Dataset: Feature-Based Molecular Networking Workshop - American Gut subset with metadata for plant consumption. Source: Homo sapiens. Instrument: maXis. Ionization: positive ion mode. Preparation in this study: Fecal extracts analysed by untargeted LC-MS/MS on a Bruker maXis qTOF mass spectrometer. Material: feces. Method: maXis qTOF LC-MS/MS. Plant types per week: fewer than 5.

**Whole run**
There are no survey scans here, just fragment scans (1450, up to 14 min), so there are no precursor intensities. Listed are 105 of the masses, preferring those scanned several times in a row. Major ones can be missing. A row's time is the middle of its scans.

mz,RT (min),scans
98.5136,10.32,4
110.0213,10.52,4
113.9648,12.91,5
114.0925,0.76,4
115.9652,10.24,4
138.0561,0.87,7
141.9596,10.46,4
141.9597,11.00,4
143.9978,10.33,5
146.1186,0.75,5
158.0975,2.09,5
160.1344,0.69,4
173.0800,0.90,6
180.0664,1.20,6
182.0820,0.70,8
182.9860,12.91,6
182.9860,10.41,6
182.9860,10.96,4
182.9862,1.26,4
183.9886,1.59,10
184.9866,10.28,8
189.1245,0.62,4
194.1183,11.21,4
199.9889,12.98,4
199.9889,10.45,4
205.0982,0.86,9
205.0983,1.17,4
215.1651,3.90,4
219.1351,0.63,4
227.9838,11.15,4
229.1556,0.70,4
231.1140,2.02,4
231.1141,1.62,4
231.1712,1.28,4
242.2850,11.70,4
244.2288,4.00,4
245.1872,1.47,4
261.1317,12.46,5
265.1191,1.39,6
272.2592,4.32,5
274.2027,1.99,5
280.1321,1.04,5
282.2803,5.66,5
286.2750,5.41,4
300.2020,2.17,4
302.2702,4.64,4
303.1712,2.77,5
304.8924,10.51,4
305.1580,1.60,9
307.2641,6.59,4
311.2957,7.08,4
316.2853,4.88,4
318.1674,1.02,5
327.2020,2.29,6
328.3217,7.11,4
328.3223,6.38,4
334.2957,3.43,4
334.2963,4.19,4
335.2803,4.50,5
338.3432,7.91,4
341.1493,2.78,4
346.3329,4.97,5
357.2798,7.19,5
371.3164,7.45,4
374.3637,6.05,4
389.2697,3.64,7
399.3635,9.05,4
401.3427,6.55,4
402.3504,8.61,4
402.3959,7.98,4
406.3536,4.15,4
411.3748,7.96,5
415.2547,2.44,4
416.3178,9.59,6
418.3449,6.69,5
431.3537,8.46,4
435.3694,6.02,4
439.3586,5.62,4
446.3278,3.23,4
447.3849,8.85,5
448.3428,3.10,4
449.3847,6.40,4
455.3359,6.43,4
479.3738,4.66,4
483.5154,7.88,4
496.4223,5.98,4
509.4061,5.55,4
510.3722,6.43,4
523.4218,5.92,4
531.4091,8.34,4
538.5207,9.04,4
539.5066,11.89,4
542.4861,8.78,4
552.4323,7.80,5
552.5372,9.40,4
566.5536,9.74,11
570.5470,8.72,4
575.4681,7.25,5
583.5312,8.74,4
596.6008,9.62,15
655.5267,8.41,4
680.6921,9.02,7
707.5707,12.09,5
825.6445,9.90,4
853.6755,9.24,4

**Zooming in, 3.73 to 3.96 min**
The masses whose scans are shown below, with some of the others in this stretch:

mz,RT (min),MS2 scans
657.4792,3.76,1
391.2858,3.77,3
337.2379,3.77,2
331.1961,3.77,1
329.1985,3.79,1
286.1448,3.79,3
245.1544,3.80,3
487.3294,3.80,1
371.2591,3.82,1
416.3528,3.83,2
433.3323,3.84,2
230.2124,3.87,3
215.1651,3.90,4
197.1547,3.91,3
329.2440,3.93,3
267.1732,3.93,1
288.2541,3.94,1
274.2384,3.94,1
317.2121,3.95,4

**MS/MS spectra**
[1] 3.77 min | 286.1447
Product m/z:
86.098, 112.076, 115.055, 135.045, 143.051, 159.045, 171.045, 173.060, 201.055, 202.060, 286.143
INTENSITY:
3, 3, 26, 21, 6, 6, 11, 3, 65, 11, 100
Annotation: C17H19NO3, [M+H]+: Piperine or an isomer (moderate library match). O=C(C=CC=Cc1ccc2c(c1)OCO2)N1CCCCC1.
Fragment ions:
  286.143 = C17H20NO3+ (precursor)
  201.055 = C12H9O3+ (loss of C5H11N)
  173.060 = C11H9O2+
  171.045 = C11H7O2+
  159.045 = C10H7O2+
  143.051 = C10H7O+
  135.045 = C8H7O2+
  115.055 = C9H7+
  112.076 = C6H10NO+
  86.098 = C5H12N+

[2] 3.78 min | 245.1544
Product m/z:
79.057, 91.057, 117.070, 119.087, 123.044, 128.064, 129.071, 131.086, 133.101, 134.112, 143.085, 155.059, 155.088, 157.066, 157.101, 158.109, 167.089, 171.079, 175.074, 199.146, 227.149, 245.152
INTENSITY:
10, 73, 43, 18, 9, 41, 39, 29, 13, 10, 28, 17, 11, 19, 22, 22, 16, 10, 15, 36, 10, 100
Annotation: Fragments with one fitting formula: 157.101 C12H13+, 133.101 C10H13+, 131.086 C10H11+, 129.071 C10H9+, 119.087 C9H11+, 117.070 C9H9+. No confident formula. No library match.

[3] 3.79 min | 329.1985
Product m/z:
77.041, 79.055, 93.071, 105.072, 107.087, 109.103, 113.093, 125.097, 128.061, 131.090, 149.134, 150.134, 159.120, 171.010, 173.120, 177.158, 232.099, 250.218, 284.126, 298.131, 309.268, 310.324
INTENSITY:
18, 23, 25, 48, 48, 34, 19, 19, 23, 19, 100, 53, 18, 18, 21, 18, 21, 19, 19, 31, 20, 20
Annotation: Fragments with one fitting formula: 149.134 C11H17+, 125.097 C8H13O+, 109.103 C8H13+, 107.087 C8H11+, 93.071 C7H9+, 79.055 C6H7+. No confident formula. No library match.

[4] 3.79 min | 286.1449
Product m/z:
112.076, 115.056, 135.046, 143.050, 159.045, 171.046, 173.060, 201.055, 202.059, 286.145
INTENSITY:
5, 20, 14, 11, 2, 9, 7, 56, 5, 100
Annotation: Level 2: Piperine | C17H19NO3 | [M+H]+ | O=C(C=CC=Cc1ccc2c(c1)OCO2)N1CCCCC1.
Fragment ions:
  286.145 = C17H20NO3+ (precursor)
  201.055 = C12H9O3+ (piece *C(=O)C=CC=Cc1ccc2c(c1)OCO2)
  173.060 = C11H9O2+ (piece *C=CC=Cc1ccc2c(c1)OCO2)
  171.046 = C11H7O2+
  159.045 = C10H7O2+
  143.050 = C10H7O+
  135.046 = C8H7O2+
  115.056 = C9H7+
  112.076 = C6H10NO+ (piece *C(=O)N1CCCCC1)

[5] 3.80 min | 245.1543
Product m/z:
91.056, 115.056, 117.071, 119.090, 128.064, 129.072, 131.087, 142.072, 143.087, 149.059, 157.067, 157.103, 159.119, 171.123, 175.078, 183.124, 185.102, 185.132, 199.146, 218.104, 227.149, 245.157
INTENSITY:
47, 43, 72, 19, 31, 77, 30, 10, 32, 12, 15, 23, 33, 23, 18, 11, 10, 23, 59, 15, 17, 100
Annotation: Fragments with one fitting formula: 157.103 C12H13+, 131.087 C10H11+, 129.072 C10H9+, 117.071 C9H9+. No confident formula. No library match.

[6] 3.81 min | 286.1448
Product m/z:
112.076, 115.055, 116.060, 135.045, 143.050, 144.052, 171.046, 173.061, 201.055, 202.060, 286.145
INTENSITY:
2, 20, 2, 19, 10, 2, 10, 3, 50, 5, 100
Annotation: C17H19NO3, seen as [M+H]+. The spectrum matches Piperine, C(=CC=CC(=O)N1CCCCC1)c1ccc2c(c1)OCO2 (MSI level 2). Belongs to Alkaloids and derivatives.
Fragment ions:
  286.145 = C17H20NO3+ (precursor)
  201.055 = C12H9O3+ (piece *C(=O)C=CC=Cc1ccc2c(c1)OCO2)
  173.061 = C11H9O2+ (piece *C=CC=Cc1ccc2c(c1)OCO2)
  171.046 = C11H7O2+
  143.050 = C10H7O+
  135.045 = C8H7O2+
  115.055 = C9H7+
  112.076 = C6H10NO+ (piece *C(=O)N1CCCCC1)

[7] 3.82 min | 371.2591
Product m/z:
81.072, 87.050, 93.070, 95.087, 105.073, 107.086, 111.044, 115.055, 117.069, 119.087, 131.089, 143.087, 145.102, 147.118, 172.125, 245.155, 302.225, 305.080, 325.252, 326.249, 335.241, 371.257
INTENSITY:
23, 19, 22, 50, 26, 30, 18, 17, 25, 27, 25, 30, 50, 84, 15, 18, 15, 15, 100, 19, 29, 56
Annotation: Fragments with one fitting formula: 147.118 C11H15+, 145.102 C11H13+, 115.055 C9H7+, 107.086 C8H11+, 93.070 C7H9+. No confident formula. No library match.

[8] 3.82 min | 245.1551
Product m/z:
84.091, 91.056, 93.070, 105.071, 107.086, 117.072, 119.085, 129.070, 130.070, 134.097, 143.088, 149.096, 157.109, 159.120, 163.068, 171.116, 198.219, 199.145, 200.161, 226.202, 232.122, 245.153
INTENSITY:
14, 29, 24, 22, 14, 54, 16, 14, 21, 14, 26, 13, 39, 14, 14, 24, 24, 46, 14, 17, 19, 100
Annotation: Composition C16H21O2+; not identified further. A better scan would help confirm this. Some main peaks are unassigned, so the spectrum may be mixed.

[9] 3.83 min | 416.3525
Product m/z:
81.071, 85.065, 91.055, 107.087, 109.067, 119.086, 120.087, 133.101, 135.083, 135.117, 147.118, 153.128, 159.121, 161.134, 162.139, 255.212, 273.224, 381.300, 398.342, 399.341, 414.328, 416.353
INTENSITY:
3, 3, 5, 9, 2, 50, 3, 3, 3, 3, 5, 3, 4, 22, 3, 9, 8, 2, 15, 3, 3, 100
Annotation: Likely Tomatidine, CC1CCC2(NC1)OC1CC3C4CCC5CC(O)CCC5(C)C4CCC3(C)C1C2C or a close isomer (C27H45NO2, [M+H]+). Confidence 0.80.
Chance of each structure for C27H45NO2 [M+H]+:
  Tomatidine, CC1CCC2(NC1)OC1CC3C4CCC5CC(O)CCC5(C)C4CCC3(C)C1C2C: 47%
  CC1=C(CCC(C)CN)OC2CC3C4CCC5CC(O)CCC5(C)C4CCC3(C)C12: 6%
  other: 47%
Fragment ions:
  416.353 = C27H46NO2+ (precursor)
  398.342 = C27H44NO+ (loss of H2O)
  273.224 = C19H29O+
  255.212 = C19H27+
  161.134 = C12H17+
  153.128 = C10H17O+
  147.118 = C11H15+
  133.101 = C10H13+
  119.086 = C9H11+
  107.087 = C8H11+
  91.055 = C7H7+
  85.065 = C5H9O+
  81.071 = C6H9+

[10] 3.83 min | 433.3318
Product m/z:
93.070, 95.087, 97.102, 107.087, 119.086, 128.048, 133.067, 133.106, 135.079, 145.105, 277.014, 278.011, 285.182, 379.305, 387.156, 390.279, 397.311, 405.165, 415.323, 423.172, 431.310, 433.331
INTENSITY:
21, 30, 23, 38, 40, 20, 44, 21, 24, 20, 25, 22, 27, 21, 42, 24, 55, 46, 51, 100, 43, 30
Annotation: Composition C27H45O4+; not identified further. Some main peaks are unassigned, so the spectrum may be mixed.

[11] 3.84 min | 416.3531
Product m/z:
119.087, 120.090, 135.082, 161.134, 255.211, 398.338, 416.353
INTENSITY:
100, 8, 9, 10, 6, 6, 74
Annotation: Composition C27H46NO2+; not identified further. Confidence 1.00. Class: Steroids and steroid derivatives.
Fragment ions:
  416.353 = C27H46NO2+ (precursor)
  255.211 = C19H27+
  161.134 = C12H17+
  135.082 = C9H11O+
  119.087 = C9H11+

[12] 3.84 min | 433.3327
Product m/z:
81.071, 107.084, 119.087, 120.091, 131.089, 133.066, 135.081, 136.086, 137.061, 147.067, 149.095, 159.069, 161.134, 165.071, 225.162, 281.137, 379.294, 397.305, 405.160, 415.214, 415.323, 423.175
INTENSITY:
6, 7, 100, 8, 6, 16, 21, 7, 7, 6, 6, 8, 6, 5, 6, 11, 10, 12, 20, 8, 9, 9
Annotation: Composition C27H45O4+; not identified further. Confidence 0.98.
Fragment ions:
  415.323 = C27H43O3+ (loss of H2O)
  165.071 = C13H9+
  161.134 = C12H17+
  147.067 = C6H11O4+
  137.061 = C8H9O2+
  135.081 = C9H11O+
  133.066 = C9H9O+
  119.087 = C9H11+
  81.071 = C6H9+

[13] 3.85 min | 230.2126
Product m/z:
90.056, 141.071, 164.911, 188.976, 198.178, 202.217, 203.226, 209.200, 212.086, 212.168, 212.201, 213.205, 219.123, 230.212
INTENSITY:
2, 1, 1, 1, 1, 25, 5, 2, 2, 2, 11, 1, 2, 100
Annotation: C13H28NO2+; most likely C13H27NO2 as [M+H]+. No structure assigned. A better scan would help confirm this. Confidence 0.92.
Fragment ions:
  230.212 = C13H28NO2+ (precursor)
  202.217 = C12H28NO+ (loss of CO)
  90.056 = C3H8NO2+

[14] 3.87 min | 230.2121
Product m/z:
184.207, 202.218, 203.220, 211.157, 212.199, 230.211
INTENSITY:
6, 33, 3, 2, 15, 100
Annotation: Best ion formula, uncertain: C13H28NO2+. This spectrum alone may not be enough to confirm it. Confidence 0.83.
Fragment ions:
  230.211 = C13H28NO2+ (precursor)
  202.218 = C12H28NO+ (loss of CO)
  184.207 = C12H26N+ (loss of CH2O2)

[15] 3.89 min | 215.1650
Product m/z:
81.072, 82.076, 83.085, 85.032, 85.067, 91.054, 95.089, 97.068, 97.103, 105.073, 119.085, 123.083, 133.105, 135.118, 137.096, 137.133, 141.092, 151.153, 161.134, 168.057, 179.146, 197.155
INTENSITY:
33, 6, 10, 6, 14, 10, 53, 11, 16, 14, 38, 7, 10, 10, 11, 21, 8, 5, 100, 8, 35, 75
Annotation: Composition C12H23O3+; not identified further. Another ion of the same compound would help confirm this.

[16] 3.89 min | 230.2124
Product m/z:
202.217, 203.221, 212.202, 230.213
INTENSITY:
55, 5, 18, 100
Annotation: C13H28NO2+; most likely C13H27NO2 as [M+H]+. No structure assigned. Confidence 0.98.
Fragment ions:
  230.213 = C13H28NO2+ (precursor)
  212.202 = C13H26NO+ (loss of H2O)
  202.217 = C12H28NO+ (loss of CO)

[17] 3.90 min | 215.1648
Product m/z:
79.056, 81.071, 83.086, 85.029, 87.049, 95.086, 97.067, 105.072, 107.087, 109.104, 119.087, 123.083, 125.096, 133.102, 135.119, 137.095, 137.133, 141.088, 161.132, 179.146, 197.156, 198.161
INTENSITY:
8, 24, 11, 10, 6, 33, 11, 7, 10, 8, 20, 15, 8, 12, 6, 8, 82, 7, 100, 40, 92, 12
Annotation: C12H23O3+; most likely C12H22O3 as [M+H]+. No structure assigned. Confidence 0.98.
Fragment ions:
  197.156 = C12H21O2+ (loss of H2O)
  161.132 = C12H17+ (loss of 3 H2O)
  137.133 = C10H17+ (loss of C2H6O3)
  133.102 = C10H13+
  107.087 = C8H11+
  95.086 = C7H11+
  85.029 = C4H5O2+
  83.086 = C6H11+
  79.056 = C6H7+

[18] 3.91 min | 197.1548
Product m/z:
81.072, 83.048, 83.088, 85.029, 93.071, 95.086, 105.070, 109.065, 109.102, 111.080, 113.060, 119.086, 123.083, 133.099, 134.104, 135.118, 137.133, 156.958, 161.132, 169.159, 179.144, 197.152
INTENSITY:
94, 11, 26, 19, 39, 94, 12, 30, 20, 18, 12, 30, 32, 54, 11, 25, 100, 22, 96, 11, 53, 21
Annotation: Elutes with scan 17, and together they fit one molecule, C12H22O3, as [M+H]+ there and [M+H-H2O]+ here. So this ion is probably C12H21O2+.
Fragment ions:
  179.144 = C12H19O+ (loss of H2O)
  169.159 = C11H21O+ (loss of CO)
  137.133 = C10H17+ (loss of C2H4O2)
  135.118 = C10H15+ (loss of C2H6O2)
  119.086 = C9H11+
  113.060 = C6H9O2+ (loss of C6H12)
  109.102 = C8H13+ (loss of C4H8O2)
  109.065 = C7H9O+ (loss of C5H12O)
  105.070 = C8H9+
  95.086 = C7H11+
  93.071 = C7H9+
  85.029 = C4H5O2+

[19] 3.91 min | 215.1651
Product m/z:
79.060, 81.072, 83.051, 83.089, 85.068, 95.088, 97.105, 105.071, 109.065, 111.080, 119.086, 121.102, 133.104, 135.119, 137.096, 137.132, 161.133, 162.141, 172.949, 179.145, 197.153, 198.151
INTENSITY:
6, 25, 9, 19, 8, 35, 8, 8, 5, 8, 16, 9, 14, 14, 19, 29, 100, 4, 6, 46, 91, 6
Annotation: Composition C12H23O3+; not identified further. Another ion of the same compound would help confirm this.

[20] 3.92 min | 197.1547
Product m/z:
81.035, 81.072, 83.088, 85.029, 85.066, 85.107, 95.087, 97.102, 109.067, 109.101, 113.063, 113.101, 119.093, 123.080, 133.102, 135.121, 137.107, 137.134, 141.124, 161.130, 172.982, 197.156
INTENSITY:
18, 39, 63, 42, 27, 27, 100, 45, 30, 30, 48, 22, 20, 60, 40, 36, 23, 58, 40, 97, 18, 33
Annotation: Appears at about the same time as scan 17, and together they fit one molecule, C12H22O3, as [M+H]+ there and [M+H-H2O]+ here. So this ion is probably C12H21O2+.

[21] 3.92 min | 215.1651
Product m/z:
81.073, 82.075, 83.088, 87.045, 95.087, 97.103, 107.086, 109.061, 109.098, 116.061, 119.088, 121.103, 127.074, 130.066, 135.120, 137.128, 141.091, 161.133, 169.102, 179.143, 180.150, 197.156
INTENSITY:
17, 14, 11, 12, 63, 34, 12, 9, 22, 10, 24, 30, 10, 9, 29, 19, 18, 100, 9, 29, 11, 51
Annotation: Composition C12H23O3+; not identified further. Another ion of the same compound would help confirm this.

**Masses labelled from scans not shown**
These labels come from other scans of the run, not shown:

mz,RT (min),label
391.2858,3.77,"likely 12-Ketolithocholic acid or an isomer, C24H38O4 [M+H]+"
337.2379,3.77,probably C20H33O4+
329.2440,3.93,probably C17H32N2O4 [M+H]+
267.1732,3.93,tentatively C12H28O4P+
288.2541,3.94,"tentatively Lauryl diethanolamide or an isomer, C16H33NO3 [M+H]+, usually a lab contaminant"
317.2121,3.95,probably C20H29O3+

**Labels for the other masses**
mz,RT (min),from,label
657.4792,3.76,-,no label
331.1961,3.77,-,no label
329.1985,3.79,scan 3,no label
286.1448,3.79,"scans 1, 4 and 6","putatively Piperine, C17H19NO3 [M+H]+"
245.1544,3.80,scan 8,probably C16H21O2+ (the spectrum may be mixed)
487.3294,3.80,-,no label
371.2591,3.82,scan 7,no label
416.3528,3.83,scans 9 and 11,"likely Tomatidine or an isomer, C27H45NO2 [M+H]+"
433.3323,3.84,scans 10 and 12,probably C27H45O4+ (the spectrum may be mixed)
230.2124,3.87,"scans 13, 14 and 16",probably C13H27NO2 [M+H]+
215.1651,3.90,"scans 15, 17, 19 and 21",probably C12H22O3 [M+H]+
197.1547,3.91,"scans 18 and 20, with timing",probably [M+H-H2O]+ of the molecule that gives 215.1651 (C12H22O3)
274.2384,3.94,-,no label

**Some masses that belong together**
- At 3.90 min, 2 masses probably come from one molecule, C12H22O3: 215.1651 [M+H]+ and 197.1547 [M+H-H2O]+.